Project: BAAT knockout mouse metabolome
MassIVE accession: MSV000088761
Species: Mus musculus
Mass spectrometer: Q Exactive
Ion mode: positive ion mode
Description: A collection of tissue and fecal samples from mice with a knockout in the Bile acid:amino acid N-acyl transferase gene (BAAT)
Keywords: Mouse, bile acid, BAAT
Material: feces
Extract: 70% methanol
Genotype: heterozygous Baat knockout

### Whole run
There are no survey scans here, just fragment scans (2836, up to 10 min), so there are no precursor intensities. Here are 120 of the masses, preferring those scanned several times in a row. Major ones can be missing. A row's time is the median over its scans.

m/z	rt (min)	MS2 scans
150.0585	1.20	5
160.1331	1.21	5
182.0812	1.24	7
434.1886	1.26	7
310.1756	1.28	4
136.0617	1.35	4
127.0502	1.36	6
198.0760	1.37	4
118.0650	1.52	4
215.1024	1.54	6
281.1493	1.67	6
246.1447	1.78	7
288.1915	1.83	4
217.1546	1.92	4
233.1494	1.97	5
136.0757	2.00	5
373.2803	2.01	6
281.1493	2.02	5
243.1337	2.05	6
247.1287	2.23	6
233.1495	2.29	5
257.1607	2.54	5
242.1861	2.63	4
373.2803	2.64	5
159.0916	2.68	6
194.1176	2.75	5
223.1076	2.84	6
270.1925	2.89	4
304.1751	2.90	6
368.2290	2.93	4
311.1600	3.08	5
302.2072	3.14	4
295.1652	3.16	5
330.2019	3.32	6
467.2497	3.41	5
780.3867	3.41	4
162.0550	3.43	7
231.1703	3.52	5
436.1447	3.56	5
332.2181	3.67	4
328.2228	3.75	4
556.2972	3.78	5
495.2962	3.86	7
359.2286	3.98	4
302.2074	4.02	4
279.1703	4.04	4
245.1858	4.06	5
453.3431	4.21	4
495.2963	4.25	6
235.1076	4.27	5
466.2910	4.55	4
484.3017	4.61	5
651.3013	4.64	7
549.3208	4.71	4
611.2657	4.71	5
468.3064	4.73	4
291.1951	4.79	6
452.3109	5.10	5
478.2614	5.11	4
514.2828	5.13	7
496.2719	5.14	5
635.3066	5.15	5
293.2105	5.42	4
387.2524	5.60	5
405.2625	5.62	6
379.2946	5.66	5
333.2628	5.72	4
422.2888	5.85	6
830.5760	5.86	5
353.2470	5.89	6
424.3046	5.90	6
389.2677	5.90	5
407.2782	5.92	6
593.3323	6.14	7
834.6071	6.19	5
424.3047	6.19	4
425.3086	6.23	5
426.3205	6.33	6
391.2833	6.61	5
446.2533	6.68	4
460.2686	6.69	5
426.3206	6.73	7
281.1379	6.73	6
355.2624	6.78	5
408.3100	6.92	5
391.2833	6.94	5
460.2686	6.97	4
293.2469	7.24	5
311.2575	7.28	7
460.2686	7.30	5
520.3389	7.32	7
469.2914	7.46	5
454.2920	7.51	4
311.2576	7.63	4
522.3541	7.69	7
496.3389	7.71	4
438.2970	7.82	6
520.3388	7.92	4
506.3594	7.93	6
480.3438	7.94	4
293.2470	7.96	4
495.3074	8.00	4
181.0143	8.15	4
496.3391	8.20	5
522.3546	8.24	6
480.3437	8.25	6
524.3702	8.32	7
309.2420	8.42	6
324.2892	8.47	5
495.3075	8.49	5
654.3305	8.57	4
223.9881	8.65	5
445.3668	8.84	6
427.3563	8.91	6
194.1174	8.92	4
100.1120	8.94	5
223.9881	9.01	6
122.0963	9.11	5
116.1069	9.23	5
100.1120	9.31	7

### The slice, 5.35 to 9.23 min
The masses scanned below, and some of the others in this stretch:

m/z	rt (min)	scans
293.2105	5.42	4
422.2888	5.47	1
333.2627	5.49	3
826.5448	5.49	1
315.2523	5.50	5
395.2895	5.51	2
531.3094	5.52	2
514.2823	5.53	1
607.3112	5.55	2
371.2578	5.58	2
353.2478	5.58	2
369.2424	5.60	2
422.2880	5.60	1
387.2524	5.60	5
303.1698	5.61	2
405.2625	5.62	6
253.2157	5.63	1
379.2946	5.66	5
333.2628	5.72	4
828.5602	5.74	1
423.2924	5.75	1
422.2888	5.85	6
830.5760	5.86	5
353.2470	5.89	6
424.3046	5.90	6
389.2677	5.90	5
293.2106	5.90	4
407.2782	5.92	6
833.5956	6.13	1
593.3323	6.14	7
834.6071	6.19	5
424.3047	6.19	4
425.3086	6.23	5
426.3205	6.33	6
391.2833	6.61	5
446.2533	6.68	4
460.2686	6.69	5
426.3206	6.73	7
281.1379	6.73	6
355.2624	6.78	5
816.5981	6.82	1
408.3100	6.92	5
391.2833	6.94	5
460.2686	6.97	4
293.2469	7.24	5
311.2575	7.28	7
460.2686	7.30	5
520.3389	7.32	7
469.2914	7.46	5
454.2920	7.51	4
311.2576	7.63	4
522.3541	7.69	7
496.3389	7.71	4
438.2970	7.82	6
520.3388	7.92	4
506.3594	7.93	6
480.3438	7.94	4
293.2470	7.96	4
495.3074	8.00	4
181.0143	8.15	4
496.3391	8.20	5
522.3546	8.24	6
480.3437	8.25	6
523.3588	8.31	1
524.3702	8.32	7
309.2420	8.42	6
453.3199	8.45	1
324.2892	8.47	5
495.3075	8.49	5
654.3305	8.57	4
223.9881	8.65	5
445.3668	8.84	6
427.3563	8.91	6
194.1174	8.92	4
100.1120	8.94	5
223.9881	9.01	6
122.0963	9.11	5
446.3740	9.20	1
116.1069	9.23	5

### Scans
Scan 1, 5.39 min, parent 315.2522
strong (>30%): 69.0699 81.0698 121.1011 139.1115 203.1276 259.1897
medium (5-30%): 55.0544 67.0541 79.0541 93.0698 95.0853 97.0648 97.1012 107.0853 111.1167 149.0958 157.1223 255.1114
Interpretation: Dibutyl sebacate, C18H34O4, [M+H]+, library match (level 2). SMILES CCCCOC(=O)CCCCCCCCC(=O)OCCCC. (Fatty Acyls).
Fragment ions: 259.1897 = C14H27O4+ from *OC(=O)CCCCCCCCC(=O)OCCCC; 203.1276 = C10H19O4+; 157.1223 = C9H17O2+ from *CCCCC(=O)OCCCC; 149.0958 = C10H13O+; 139.1115 = C9H15O+; 121.1011 = C9H13+; 111.1167 = C8H15+; 107.0853 = C8H11+; 97.1012 = C7H13+; 97.0648 = C6H9O+; 95.0853 = C7H11+; 93.0698 = C7H9+; 81.0698 = C6H9+; 79.0541 = C6H7+; 69.0699 = C5H9+; 67.0541 = C5H7+; 55.0544 = C4H7+

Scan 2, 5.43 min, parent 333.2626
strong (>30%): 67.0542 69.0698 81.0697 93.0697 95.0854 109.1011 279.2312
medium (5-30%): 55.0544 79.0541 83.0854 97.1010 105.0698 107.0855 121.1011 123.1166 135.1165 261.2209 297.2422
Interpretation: Likely formula C18H36O5 ([M+H]+, ion C18H37O5+). Likely class: Fatty Acyls.
Fragment ions: 297.2422 = C18H33O3+ (loss of 2 H2O); 279.2312 = C18H31O2+ (loss of 3 H2O); 261.2209 = C18H29O+; 135.1165 = C10H15+; 123.1166 = C9H15+; 121.1011 = C9H13+; 109.1011 = C8H13+; 107.0855 = C8H11+; 105.0698 = C8H9+; 97.1010 = C7H13+; 95.0854 = C7H11+; 93.0697 = C7H9+; 83.0854 = C6H11+; 81.0697 = C6H9+; 79.0541 = C6H7+; 69.0698 = C5H9+; 67.0542 = C5H7+; 55.0544 = C4H7+
Structure candidates for C18H36O5 [M+H]+, most likely first: CCCCCC(O)C(O)CC(O)CCCCCCCCC(=O)O (in silico) (5%); 9,10,13-trihydroxystearic acid, CCCCCC(O)CCC(O)C(O)CCCCCCCC(=O)O (4%); 9,12,13-trihydroxyoctadecanoic acid, CCCCCC(O)C(O)CCC(O)CCCCCCCC(=O)O (in silico) (3%); not listed (88%)

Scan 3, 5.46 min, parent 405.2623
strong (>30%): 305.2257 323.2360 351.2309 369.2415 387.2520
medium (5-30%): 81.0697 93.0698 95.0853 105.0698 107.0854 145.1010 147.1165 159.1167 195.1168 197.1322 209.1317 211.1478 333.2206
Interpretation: Composition C24H37O5+; not identified further. Likely class: Steroids and steroid derivatives.
Fragment ions: 387.2520 = C24H35O4+ (loss of H2O); 369.2415 = C24H33O3+ (loss of 2 H2O); 351.2309 = C24H31O2+ (loss of 3 H2O); 333.2206 = C24H29O+; 323.2360 = C23H31O+; 305.2257 = C23H29+; 211.1478 = C16H19+; 209.1317 = C16H17+; 197.1322 = C15H17+; 195.1168 = C15H15+; 159.1167 = C12H15+; 147.1165 = C11H15+; 145.1010 = C11H13+; 107.0854 = C8H11+; 105.0698 = C8H9+; 95.0853 = C7H11+; 93.0698 = C7H9+; 81.0697 = C6H9+

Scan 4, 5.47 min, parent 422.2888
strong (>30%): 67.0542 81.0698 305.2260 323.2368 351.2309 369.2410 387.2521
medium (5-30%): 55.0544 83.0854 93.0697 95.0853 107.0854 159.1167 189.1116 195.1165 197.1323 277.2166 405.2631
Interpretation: [M+NH4]+ of C24H36O5; a weak lead is 3a-7,12-diketo-cholanic-acid, CC(CCC(=O)O)C1CCC2C3C(=O)CC4CC(O)CCC4(C)C3CC(=O)C12C or something close to it. Likely class: Steroids and steroid derivatives. This scan alone may not settle the call.
Fragment ions: 405.2631 = C24H37O5+ (loss of NH3); 387.2521 = C24H35O4+ (loss of H2O + NH3); 369.2410 = C24H33O3+ (loss of 2 H2O + NH3); 351.2309 = C24H31O2+; 323.2368 = C23H31O+; 305.2260 = C23H29+; 277.2166 = C18H29O2+; 197.1323 = C15H17+; 195.1165 = C15H15+; 189.1116 = C9H17O4+; 159.1167 = C12H15+; 107.0854 = C8H11+; 95.0853 = C7H11+; 93.0697 = C7H9+; 83.0854 = C6H11+; 81.0698 = C6H9+; 67.0542 = C5H7+; 55.0544 = C4H7+
Structure candidates for C24H36O5 [M+NH4]+, most likely first: 3a-7,12-diketo-cholanic-acid, CC(CCC(=O)O)C1CCC2C3C(=O)CC4CC(O)CCC4(C)C3CC(=O)C12C (38%); not listed (62%)

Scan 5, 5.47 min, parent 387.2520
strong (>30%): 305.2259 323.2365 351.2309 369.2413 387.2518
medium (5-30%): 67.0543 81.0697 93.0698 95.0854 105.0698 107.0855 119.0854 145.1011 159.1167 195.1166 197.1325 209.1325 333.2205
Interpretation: Composition C24H35O4+; not identified further. Likely class: Steroids and steroid derivatives.
Fragment ions: 387.2518 = C24H35O4+ (precursor); 369.2413 = C24H33O3+ (loss of H2O); 351.2309 = C24H31O2+ (loss of 2 H2O); 333.2205 = C24H29O+ (loss of 3 H2O); 323.2365 = C23H31O+ (loss of CH2O2 + H2O); 305.2259 = C23H29+; 209.1325 = C16H17+; 197.1325 = C15H17+; 195.1166 = C15H15+; 159.1167 = C12H15+; 145.1011 = C11H13+; 119.0854 = C9H11+; 107.0855 = C8H11+; 105.0698 = C8H9+; 95.0854 = C7H11+; 93.0698 = C7H9+; 81.0697 = C6H9+; 67.0543 = C5H7+

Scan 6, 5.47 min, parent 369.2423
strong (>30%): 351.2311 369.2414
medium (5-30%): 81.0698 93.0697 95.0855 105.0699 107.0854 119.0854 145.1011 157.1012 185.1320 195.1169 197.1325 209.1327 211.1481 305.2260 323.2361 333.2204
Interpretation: Composition C24H33O3+; not identified further. Likely class: Steroids and steroid derivatives.
Fragment ions: 369.2414 = C24H33O3+ (precursor); 351.2311 = C24H31O2+ (loss of H2O); 333.2204 = C24H29O+ (loss of 2 H2O); 323.2361 = C23H31O+ (loss of CH2O2); 305.2260 = C23H29+ (loss of CH2O2 + H2O); 211.1481 = C16H19+; 209.1327 = C16H17+; 197.1325 = C15H17+; 195.1169 = C15H15+; 185.1320 = C14H17+; 157.1012 = C12H13+; 145.1011 = C11H13+; 119.0854 = C9H11+; 107.0854 = C8H11+; 105.0699 = C8H9+; 95.0855 = C7H11+; 93.0697 = C7H9+; 81.0698 = C6H9+

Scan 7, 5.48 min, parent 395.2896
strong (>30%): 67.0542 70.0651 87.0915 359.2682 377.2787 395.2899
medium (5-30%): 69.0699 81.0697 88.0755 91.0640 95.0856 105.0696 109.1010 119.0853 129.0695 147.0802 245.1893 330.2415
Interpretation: Composition C22H39N2O4+; not identified further.
Fragment ions: 395.2899 = C22H39N2O4+ (precursor); 377.2787 = C22H37N2O3+ (loss of H2O); 359.2682 = C22H35N2O2+ (loss of 2 H2O); 330.2415 = C21H32NO2+; 245.1893 = C17H25O+; 147.0802 = C10H11O+; 129.0695 = C10H9+; 119.0853 = C9H11+; 109.1010 = C8H13+; 105.0696 = C8H9+; 95.0856 = C7H11+; 88.0755 = C4H10NO+; 87.0915 = C4H11N2+; 81.0697 = C6H9+; 70.0651 = C4H8N+; 69.0699 = C5H9+; 67.0542 = C5H7+

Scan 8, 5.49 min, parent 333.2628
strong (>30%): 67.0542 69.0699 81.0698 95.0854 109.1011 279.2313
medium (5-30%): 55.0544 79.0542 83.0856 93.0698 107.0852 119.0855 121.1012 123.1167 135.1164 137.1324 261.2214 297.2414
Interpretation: Likely formula C18H36O5 ([M+H]+, ion C18H37O5+). Likely class: Fatty Acyls.
Fragment ions: 297.2414 = C18H33O3+ (loss of 2 H2O); 279.2313 = C18H31O2+ (loss of 3 H2O); 261.2214 = C18H29O+; 137.1324 = C10H17+; 135.1164 = C10H15+; 123.1167 = C9H15+; 121.1012 = C9H13+; 119.0855 = C9H11+; 109.1011 = C8H13+; 107.0852 = C8H11+; 95.0854 = C7H11+; 93.0698 = C7H9+; 83.0856 = C6H11+; 81.0698 = C6H9+; 79.0542 = C6H7+; 69.0699 = C5H9+; 67.0542 = C5H7+; 55.0544 = C4H7+
Structure candidates for C18H36O5 [M+H]+, most likely first: CCCCCC(O)C(O)CC(O)CCCCCCCCC(=O)O (in silico) (5%); 9,10,13-trihydroxystearic acid, CCCCCC(O)CCC(O)C(O)CCCCCCCC(=O)O (4%); 9,12,13-trihydroxyoctadecanoic acid, CCCCCC(O)C(O)CCC(O)CCCCCCCC(=O)O (in silico) (3%); not listed (88%)

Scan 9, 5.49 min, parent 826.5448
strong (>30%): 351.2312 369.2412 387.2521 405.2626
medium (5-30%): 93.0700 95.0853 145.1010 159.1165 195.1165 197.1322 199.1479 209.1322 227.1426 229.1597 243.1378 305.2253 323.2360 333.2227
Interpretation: Elutes with scan 4, and the two masses fit one molecule, C24H36O5, as [M+NH4]+ there and [2M+NH4]+ here. [2M+NH4]+ of C24H36O5; a weak lead is 3a-7,12-diketo-cholanic-acid, CC(CCC(=O)O)C1CCC2C3C(=O)CC4CC(O)CCC4(C)C3CC(=O)C12C or something close to it. Likely class: Steroids and steroid derivatives. Another ion of the same compound would help confirm this.
Fragment ions: 405.2626 = C24H37O5+; 387.2521 = C24H35O4+; 369.2412 = C24H33O3+; 351.2312 = C24H31O2+; 323.2360 = C23H31O+; 305.2253 = C23H29+; 243.1378 = C16H19O2+; 227.1426 = C16H19O+; 209.1322 = C16H17+; 199.1479 = C15H19+; 197.1322 = C15H17+; 195.1165 = C15H15+; 159.1165 = C12H15+; 145.1010 = C11H13+; 95.0853 = C7H11+; 93.0700 = C7H9+

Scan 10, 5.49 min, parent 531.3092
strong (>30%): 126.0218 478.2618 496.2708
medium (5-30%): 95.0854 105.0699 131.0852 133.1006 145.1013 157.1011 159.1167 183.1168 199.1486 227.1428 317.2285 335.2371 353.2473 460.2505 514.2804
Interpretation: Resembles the [M+NH4]+ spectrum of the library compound (CC(CCC(=O)O)C1CCC2C3C(O)CC4CC(NCCS(=O)(=O)O)CCC4(C)C3CC(O)C12C, m/z 533.3255); the precursor differs by -H2. Ion C26H47N2O7S+, neutral C26H43NO7S. Suggests two fewer hydrogens (one more ring or double bond). Treat the relationship as a lead only.
Fragment ions: 496.2708 = C26H42NO6S+ (loss of H2O + NH3); 478.2618 = C26H40NO5S+ (loss of 2 H2O + NH3); 460.2505 = C26H38NO4S+; 317.2285 = C21H33S+; 227.1428 = C16H19O+; 199.1486 = C15H19+; 183.1168 = C14H15+; 159.1167 = C12H15+; 157.1011 = C12H13+; 145.1013 = C11H13+; 133.1006 = C10H13+; 131.0852 = C10H11+; 126.0218 = C2H8NO3S+; 105.0699 = C8H9+; 95.0854 = C7H11+

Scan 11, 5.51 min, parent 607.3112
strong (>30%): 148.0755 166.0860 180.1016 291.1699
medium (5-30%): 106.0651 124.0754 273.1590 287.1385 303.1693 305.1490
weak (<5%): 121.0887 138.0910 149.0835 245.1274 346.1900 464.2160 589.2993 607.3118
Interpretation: Likely formula C33H42N4O7 ([M+H]+, ion C33H43N4O7+). Likely class: Tetrapyrroles and derivatives.
Fragment ions: 607.3118 = C33H43N4O7+ (precursor); 589.2993 = C33H41N4O6+ (loss of H2O); 305.1490 = C16H21N2O4+; 303.1693 = C17H23N2O3+; 291.1699 = C16H23N2O3+; 287.1385 = C16H19N2O3+; 273.1590 = C16H21N2O2+; 180.1016 = C10H14NO2+; 166.0860 = C9H12NO2+; 148.0755 = C9H10NO+; 138.0910 = C8H12NO+; 124.0754 = C7H10NO+; 106.0651 = C7H8N+

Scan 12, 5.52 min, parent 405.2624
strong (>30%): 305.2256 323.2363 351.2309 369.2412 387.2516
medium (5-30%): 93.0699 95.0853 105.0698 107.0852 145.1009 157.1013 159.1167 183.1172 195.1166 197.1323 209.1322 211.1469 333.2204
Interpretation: Composition C24H37O5+; not identified further. Likely class: Steroids and steroid derivatives.
Fragment ions: 387.2516 = C24H35O4+ (loss of H2O); 369.2412 = C24H33O3+ (loss of 2 H2O); 351.2309 = C24H31O2+ (loss of 3 H2O); 333.2204 = C24H29O+; 323.2363 = C23H31O+; 305.2256 = C23H29+; 209.1322 = C16H17+; 197.1323 = C15H17+; 195.1166 = C15H15+; 183.1172 = C14H15+; 159.1167 = C12H15+; 157.1013 = C12H13+; 145.1009 = C11H13+; 107.0852 = C8H11+; 105.0698 = C8H9+; 95.0853 = C7H11+; 93.0699 = C7H9+

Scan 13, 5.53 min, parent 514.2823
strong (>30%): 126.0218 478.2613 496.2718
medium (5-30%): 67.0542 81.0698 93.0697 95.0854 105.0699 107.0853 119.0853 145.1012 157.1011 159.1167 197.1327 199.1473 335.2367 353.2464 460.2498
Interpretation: Composition C26H44NO7S+; not identified further. Likely class: Steroids and steroid derivatives.
Fragment ions: 496.2718 = C26H42NO6S+ (loss of H2O); 478.2613 = C26H40NO5S+ (loss of 2 H2O); 460.2498 = C26H38NO4S+ (loss of 3 H2O); 353.2464 = C24H33O2+; 335.2367 = C24H31O+; 199.1473 = C15H19+; 197.1327 = C15H17+; 159.1167 = C12H15+; 157.1011 = C12H13+; 145.1012 = C11H13+; 126.0218 = C2H8NO3S+; 119.0853 = C9H11+; 107.0853 = C8H11+; 105.0699 = C8H9+; 95.0854 = C7H11+; 93.0697 = C7H9+; 81.0698 = C6H9+; 67.0542 = C5H7+

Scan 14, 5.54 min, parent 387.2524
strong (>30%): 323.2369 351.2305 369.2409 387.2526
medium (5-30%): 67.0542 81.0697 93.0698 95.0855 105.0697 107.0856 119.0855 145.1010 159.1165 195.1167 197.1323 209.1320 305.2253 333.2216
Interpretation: Composition C24H35O4+; not identified further. Likely class: Steroids and steroid derivatives. Possibly formed in the source.
Fragment ions: 387.2526 = C24H35O4+ (precursor); 369.2409 = C24H33O3+ (loss of H2O); 351.2305 = C24H31O2+ (loss of 2 H2O); 333.2216 = C24H29O+ (loss of 3 H2O); 323.2369 = C23H31O+ (loss of CH2O2 + H2O); 305.2253 = C23H29+; 209.1320 = C16H17+; 197.1323 = C15H17+; 195.1167 = C15H15+; 159.1165 = C12H15+; 145.1010 = C11H13+; 119.0855 = C9H11+; 107.0856 = C8H11+; 105.0697 = C8H9+; 95.0855 = C7H11+; 93.0698 = C7H9+; 81.0697 = C6H9+; 67.0542 = C5H7+

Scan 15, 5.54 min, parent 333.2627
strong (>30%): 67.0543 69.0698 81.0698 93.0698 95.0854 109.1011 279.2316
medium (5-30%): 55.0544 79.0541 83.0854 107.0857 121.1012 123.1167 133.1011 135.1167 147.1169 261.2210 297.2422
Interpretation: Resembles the [M+H]+ spectrum of 13,14-dihydro Prostaglandin F1-alpha (CCCCCC(O)CCC1C(O)CC(O)C1CCCCCCC(=O)O, m/z 359.2792); the precursor differs by -C2H2. Ion C18H37O5+, neutral C18H36O5. Reads as C2H2 fewer. The scaffold is a hypothesis.
Fragment ions: 297.2422 = C18H33O3+ (loss of 2 H2O); 279.2316 = C18H31O2+ (loss of 3 H2O); 261.2210 = C18H29O+; 147.1169 = C11H15+; 135.1167 = C10H15+; 133.1011 = C10H13+; 123.1167 = C9H15+; 121.1012 = C9H13+; 109.1011 = C8H13+; 107.0857 = C8H11+; 95.0854 = C7H11+; 93.0698 = C7H9+; 83.0854 = C6H11+; 81.0698 = C6H9+; 79.0541 = C6H7+; 69.0698 = C5H9+; 67.0543 = C5H7+; 55.0544 = C4H7+

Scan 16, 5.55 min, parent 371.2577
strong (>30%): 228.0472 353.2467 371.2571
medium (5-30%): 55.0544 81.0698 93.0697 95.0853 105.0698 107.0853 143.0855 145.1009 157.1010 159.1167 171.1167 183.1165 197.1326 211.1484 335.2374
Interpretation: Likely formula C24H38O5 ([M+H-2H2O]+, ion C24H35O3+). Likely class: Steroids and steroid derivatives.
Fragment ions: 371.2571 = C24H35O3+ (precursor); 353.2467 = C24H33O2+ (loss of H2O); 335.2374 = C24H31O+ (loss of 2 H2O); 211.1484 = C16H19+; 197.1326 = C15H17+; 183.1165 = C14H15+; 171.1167 = C13H15+; 159.1167 = C12H15+; 157.1010 = C12H13+; 145.1009 = C11H13+; 143.0855 = C11H11+; 107.0853 = C8H11+; 105.0698 = C8H9+; 95.0853 = C7H11+; 93.0697 = C7H9+; 81.0698 = C6H9+; 55.0544 = C4H7+
Structure candidates for C24H38O5 [M+H-2H2O]+, most likely first: CC(CCC(=O)O)C1CCC2C3=C(CC(O)C21C)C1(C)CCC(O)CC1CC3O (10%); not listed (90%)

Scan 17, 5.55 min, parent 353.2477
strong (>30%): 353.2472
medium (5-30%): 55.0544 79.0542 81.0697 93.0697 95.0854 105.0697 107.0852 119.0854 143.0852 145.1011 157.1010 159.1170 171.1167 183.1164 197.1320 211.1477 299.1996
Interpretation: Composition C24H33O2+; not identified further. Likely class: Steroids and steroid derivatives.
Fragment ions: 353.2472 = C24H33O2+ (precursor); 299.1996 = C20H27O2+ (loss of C4H6); 211.1477 = C16H19+; 197.1320 = C15H17+; 183.1164 = C14H15+; 171.1167 = C13H15+; 159.1170 = C12H15+; 157.1010 = C12H13+; 145.1011 = C11H13+; 143.0852 = C11H11+; 119.0854 = C9H11+; 107.0852 = C8H11+; 105.0697 = C8H9+; 95.0854 = C7H11+; 93.0697 = C7H9+; 81.0697 = C6H9+; 79.0542 = C6H7+; 55.0544 = C4H7+

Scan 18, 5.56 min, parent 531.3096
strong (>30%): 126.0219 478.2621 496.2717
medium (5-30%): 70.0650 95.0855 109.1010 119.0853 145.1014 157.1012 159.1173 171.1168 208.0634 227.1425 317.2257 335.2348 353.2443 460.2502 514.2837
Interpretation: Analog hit: a known compound | CC(CCC(=O)O)C1CCC2C3C(O)CC4CC(NCCS(=O)(=O)O)CCC4(C)C3CC(O)C12C | [M+NH4]+ | delta -2.0157 | -H2. Likely C26H43NO7S, observed as [M+NH4]+. The formula is firmer than the structure.
Fragment ions: 514.2837 = C26H44NO7S+ (loss of NH3); 496.2717 = C26H42NO6S+ (loss of H2O + NH3); 478.2621 = C26H40NO5S+ (loss of 2 H2O + NH3); 460.2502 = C26H38NO4S+; 353.2443 = C19H33N2O4+; 335.2348 = C16H35N2O3S+; 227.1425 = C16H19O+; 171.1168 = C13H15+; 159.1173 = C12H15+; 157.1012 = C12H13+; 145.1014 = C11H13+; 126.0219 = C2H8NO3S+; 119.0853 = C9H11+; 109.1010 = C8H13+; 95.0855 = C7H11+

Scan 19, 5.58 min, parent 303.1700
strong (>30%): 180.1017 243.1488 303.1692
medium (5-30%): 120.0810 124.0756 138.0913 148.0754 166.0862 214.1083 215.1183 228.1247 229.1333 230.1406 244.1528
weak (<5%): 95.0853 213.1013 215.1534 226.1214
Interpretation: Composition C17H23N2O3+; not identified further.
Fragment ions: 303.1692 = C17H23N2O3+ (precursor); 243.1488 = C15H19N2O+ (loss of C2H4O2); 229.1333 = C14H17N2O+ (loss of C3H6O2); 228.1247 = C14H16N2O+•; 226.1214 = C15H16NO+ (loss of C2H7NO2); 215.1534 = C14H19N2+ (loss of C3H4O3); 215.1183 = C13H15N2O+ (loss of C4H8O2); 213.1013 = C13H13N2O+ (loss of C4H10O2); 180.1017 = C10H14NO2+; 166.0862 = C9H12NO2+; 148.0754 = C9H10NO+; 138.0913 = C8H12NO+; 124.0756 = C7H10NO+; 120.0810 = C8H10N+; 95.0853 = C7H11+

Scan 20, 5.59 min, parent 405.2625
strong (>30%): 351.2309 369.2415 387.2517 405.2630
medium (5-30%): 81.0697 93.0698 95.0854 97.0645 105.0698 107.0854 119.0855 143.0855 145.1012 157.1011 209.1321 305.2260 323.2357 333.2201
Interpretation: Composition C24H37O5+; not identified further. Likely class: Steroids and steroid derivatives.
Fragment ions: 405.2630 = C24H37O5+ (precursor); 387.2517 = C24H35O4+ (loss of H2O); 369.2415 = C24H33O3+ (loss of 2 H2O); 351.2309 = C24H31O2+ (loss of 3 H2O); 333.2201 = C24H29O+; 323.2357 = C23H31O+; 305.2260 = C23H29+; 209.1321 = C16H17+; 157.1011 = C12H13+; 145.1012 = C11H13+; 143.0855 = C11H11+; 119.0855 = C9H11+; 107.0854 = C8H11+; 105.0698 = C8H9+; 97.0645 = C6H9O+; 95.0854 = C7H11+; 93.0698 = C7H9+; 81.0697 = C6H9+

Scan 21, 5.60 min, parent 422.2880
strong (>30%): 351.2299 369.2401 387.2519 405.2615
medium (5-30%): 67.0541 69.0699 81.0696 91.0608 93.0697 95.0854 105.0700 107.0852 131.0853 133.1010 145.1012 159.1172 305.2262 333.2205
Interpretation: [M+NH4]+ of C24H36O5; a weak lead is 3a-7,12-diketo-cholanic-acid, CC(CCC(=O)O)C1CCC2C3C(=O)CC4CC(O)CCC4(C)C3CC(=O)C12C or something close to it. Likely class: Steroids and steroid derivatives.
Fragment ions: 405.2615 = C24H37O5+ (loss of NH3); 387.2519 = C24H35O4+ (loss of H2O + NH3); 351.2299 = C24H31O2+; 333.2205 = C24H29O+; 305.2262 = C23H29+; 159.1172 = C12H15+; 145.1012 = C11H13+; 133.1010 = C10H13+; 131.0853 = C10H11+; 107.0852 = C8H11+; 105.0700 = C8H9+; 95.0854 = C7H11+; 93.0697 = C7H9+; 81.0696 = C6H9+; 69.0699 = C5H9+; 67.0541 = C5H7+
Structure candidates for C24H36O5 [M+NH4]+, most likely first: 3a-7,12-diketo-cholanic-acid, CC(CCC(=O)O)C1CCC2C3C(=O)CC4CC(O)CCC4(C)C3CC(=O)C12C (46%); not listed (54%)

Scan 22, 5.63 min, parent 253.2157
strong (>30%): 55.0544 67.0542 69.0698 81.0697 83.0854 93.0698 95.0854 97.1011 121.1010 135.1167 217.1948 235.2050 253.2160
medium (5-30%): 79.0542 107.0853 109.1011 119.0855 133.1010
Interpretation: A weak lead: FA 16:1;O, C16H30O3, [M+H-H2O]+.
Fragment ions: 253.2160 = C16H29O2+ (precursor); 235.2050 = C16H27O+ (loss of H2O); 217.1948 = C16H25+ (loss of 2 H2O); 135.1167 = C10H15+; 133.1010 = C10H13+; 121.1010 = C9H13+; 119.0855 = C9H11+; 109.1011 = C8H13+; 107.0853 = C8H11+; 97.1011 = C7H13+; 95.0854 = C7H11+; 93.0698 = C7H9+; 83.0854 = C6H11+; 81.0697 = C6H9+; 79.0542 = C6H7+; 69.0698 = C5H9+; 67.0542 = C5H7+; 55.0544 = C4H7+

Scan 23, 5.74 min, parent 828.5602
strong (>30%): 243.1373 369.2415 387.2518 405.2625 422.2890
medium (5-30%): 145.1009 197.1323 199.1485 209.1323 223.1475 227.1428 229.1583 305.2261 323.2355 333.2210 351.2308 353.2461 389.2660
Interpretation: Small ions: 145.1009 C11H13+. No confident formula. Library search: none.

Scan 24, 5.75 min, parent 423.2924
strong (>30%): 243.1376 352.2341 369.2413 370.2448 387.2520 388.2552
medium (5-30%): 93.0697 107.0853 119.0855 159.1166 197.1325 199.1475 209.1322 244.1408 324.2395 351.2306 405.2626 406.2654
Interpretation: Best ion formula, uncertain: C24H40NO5+. Likely class: Steroids and steroid derivatives. What was isolated is the M+1 isotope of that ion.

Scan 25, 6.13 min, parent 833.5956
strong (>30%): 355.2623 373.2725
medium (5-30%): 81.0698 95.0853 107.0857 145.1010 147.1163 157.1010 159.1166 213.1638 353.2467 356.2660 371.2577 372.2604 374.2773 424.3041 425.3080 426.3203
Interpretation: Likely formula C48H78O10 ([M+NH4]+, ion C48H82NO10+). What was isolated is the M+1 isotope of that ion.

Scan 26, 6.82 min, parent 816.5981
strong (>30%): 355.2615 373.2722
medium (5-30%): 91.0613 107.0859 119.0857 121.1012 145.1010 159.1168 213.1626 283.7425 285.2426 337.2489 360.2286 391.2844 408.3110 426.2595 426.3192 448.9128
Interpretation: Best ion formula, uncertain: C48H82NO9+. Another ion of the same compound would help confirm this.
Fragment ions: 426.3192 = C24H44NO5+; 408.3110 = C24H42NO4+; 391.2844 = C24H39O4+; 373.2722 = C24H37O3+; 355.2615 = C24H35O2+; 285.2426 = C17H33O3+; 213.1626 = C16H21+; 159.1168 = C12H15+; 145.1010 = C11H13+; 121.1012 = C9H13+; 119.0857 = C9H11+; 107.0859 = C8H11+

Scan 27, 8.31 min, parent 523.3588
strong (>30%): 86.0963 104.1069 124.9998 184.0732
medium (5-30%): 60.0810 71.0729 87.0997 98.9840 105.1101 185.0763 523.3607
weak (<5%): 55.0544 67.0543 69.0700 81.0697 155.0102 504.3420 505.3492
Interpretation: Composition C26H53NO7P+; not identified further. Likely class: Glycerophospholipids. What was isolated is the M+1 isotope of that ion.

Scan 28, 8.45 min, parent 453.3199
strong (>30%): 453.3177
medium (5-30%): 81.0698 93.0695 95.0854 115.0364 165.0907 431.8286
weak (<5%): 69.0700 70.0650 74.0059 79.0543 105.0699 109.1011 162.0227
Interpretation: Small ions: 109.1011 C8H13+, 105.0699 C8H9+, 95.0854 C7H11+, 93.0695 C7H9+, 81.0698 C6H9+, 79.0543 C6H7+, 70.0650 C4H8N+, 69.0700 C5H9+. Possible markers: 70.0650 (proline immonium). No confident formula. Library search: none.

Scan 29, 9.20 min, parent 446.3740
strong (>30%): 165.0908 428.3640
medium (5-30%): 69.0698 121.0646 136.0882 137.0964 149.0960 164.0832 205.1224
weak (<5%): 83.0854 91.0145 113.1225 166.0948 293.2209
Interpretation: Neutral losses: H2O to 428.3640. Tentative formulas, best first: C27H48N3O2+, score 0.88. The first would be C27H47N3O2 as [M+H]+. Assuming C27H48N3O2+: assigned product ions: 428.3640 C27H46N3O+, 293.2209 C17H29N2O2+, 205.1224 C13H17O2+, 165.0908 C10H13O2+, 149.0960 C10H13O+, 137.0964 C9H13O+, 121.0646 C8H9O+, 69.0698 C5H9+. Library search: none.

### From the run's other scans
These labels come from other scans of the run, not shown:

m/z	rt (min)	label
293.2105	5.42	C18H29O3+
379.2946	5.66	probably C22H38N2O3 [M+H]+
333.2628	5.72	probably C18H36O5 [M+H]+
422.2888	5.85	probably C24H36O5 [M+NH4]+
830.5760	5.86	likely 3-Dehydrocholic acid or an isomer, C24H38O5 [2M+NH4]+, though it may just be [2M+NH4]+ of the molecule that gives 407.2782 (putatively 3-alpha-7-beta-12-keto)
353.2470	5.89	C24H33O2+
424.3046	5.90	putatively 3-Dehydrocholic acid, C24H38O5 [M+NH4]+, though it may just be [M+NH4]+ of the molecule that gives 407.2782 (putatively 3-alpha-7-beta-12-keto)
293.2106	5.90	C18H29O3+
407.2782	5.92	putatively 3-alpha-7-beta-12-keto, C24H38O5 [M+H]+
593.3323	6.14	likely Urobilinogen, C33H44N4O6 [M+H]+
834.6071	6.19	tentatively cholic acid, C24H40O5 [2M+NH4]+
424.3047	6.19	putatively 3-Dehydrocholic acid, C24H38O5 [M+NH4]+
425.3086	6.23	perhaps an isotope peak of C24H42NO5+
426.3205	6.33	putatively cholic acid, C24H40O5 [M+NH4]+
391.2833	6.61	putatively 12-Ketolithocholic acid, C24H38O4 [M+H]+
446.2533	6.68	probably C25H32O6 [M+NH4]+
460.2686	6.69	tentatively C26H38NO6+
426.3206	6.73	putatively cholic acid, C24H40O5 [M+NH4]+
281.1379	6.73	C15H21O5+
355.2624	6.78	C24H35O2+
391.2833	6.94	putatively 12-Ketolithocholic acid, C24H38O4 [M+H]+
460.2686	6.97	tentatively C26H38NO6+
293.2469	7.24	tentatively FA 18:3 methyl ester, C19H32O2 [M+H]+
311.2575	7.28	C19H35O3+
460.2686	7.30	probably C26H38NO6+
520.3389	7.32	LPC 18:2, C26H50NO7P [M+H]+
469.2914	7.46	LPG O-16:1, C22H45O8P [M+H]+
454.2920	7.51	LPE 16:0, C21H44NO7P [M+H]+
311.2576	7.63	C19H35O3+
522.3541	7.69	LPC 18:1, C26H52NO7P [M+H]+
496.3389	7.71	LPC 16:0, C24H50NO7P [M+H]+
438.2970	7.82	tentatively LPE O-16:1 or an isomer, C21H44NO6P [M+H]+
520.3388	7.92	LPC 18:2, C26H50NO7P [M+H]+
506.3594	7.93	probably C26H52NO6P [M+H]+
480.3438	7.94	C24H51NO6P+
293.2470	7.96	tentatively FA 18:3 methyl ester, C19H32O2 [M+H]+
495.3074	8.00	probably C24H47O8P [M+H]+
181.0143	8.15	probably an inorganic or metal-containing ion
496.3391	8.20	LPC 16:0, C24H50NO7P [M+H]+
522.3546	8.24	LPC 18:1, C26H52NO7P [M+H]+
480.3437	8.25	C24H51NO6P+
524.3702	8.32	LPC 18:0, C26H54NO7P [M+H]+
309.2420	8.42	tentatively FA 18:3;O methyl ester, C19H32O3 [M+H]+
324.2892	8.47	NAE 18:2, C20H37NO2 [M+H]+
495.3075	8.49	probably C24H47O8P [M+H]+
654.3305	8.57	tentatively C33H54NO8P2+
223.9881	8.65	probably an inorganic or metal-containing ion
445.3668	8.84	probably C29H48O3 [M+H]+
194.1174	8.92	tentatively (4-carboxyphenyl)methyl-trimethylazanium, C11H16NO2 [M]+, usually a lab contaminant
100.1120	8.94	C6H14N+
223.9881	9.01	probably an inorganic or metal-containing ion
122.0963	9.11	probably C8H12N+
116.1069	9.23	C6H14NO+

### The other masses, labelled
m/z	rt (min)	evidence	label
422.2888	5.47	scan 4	tentatively 3a-7,12-diketo-cholanic-acid or an isomer, C24H36O5 [M+NH4]+
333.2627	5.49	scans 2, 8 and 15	probably C18H36O5 [M+H]+
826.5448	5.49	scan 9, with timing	probably [2M+NH4]+ of the molecule that gives 422.2888 (tentatively 3a-7,12-diketo-cholanic-acid or an isomer)
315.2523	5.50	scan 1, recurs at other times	putatively Dibutyl sebacate, C18H34O4 [M+H]+, usually a lab contaminant (perhaps background, or a peak's tail)
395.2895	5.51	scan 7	C22H39N2O4+
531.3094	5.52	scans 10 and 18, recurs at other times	probably C26H43NO7S [M+NH4]+ (perhaps background, or a peak's tail)
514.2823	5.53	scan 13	C26H44NO7S+
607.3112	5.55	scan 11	probably C33H42N4O7 [M+H]+
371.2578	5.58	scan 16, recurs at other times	probably C24H38O5 [M+H-2H2O]+ (perhaps background, or a peak's tail)
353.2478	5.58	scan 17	C24H33O2+
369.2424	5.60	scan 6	C24H33O3+
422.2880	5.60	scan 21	tentatively 3a-7,12-diketo-cholanic-acid or an isomer, C24H36O5 [M+NH4]+
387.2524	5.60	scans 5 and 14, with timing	probably [M+H-H2O]+ of the molecule that gives 422.2880 (tentatively 3a-7,12-diketo-cholanic-acid or an isomer)
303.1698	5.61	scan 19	C17H23N2O3+
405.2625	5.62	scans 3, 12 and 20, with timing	probably [M+H]+ of the molecule that gives 422.2880 (tentatively 3a-7,12-diketo-cholanic-acid or an isomer)
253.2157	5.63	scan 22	tentatively FA 16:1;O, C16H30O3 [M+H-H2O]+
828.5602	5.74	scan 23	no label
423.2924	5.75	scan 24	perhaps an isotope peak of C24H40NO5+
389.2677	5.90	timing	probably [M+H-H2O]+ of the molecule that gives 407.2782 (putatively 3-alpha-7-beta-12-keto)
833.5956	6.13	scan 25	perhaps an isotope peak of C48H82NO10+
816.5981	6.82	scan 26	tentatively C48H82NO9+
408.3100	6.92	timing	probably [M+NH4]+ of the molecule that gives 391.2833 (putatively 12-Ketolithocholic acid)
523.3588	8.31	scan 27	perhaps an isotope peak of C26H53NO7P+
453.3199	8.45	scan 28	no label
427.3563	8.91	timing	probably [M+H-H2O]+ of the molecule that gives 445.3668 (C29H48O3)
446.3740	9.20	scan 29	no label

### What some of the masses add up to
- At 5.47 min, 2 masses probably come from one molecule, tentatively 3a-7,12-diketo-cholanic-acid or an isomer (C24H36O5): 422.2888 [M+NH4]+ and 826.5448 [2M+NH4]+.
- At 5.60 min, 3 masses probably come from one molecule, tentatively 3a-7,12-diketo-cholanic-acid or an isomer (C24H36O5): 422.2880 [M+NH4]+, 405.2625 [M+H]+ and 387.2524 [M+H-H2O]+.
- At 5.92 min, 2 masses probably come from one molecule, putatively 3-alpha-7-beta-12-keto (C24H38O5): 407.2782 [M+H]+ and 389.2677 [M+H-H2O]+.
- At 6.94 min, 2 masses probably come from one molecule, putatively 12-Ketolithocholic acid (C24H38O4): 391.2833 [M+H]+ and 408.3100 [M+NH4]+.
- At 8.84 min, 2 masses probably come from one molecule, C29H48O3: 445.3668 [M+H]+ and 427.3563 [M+H-H2O]+.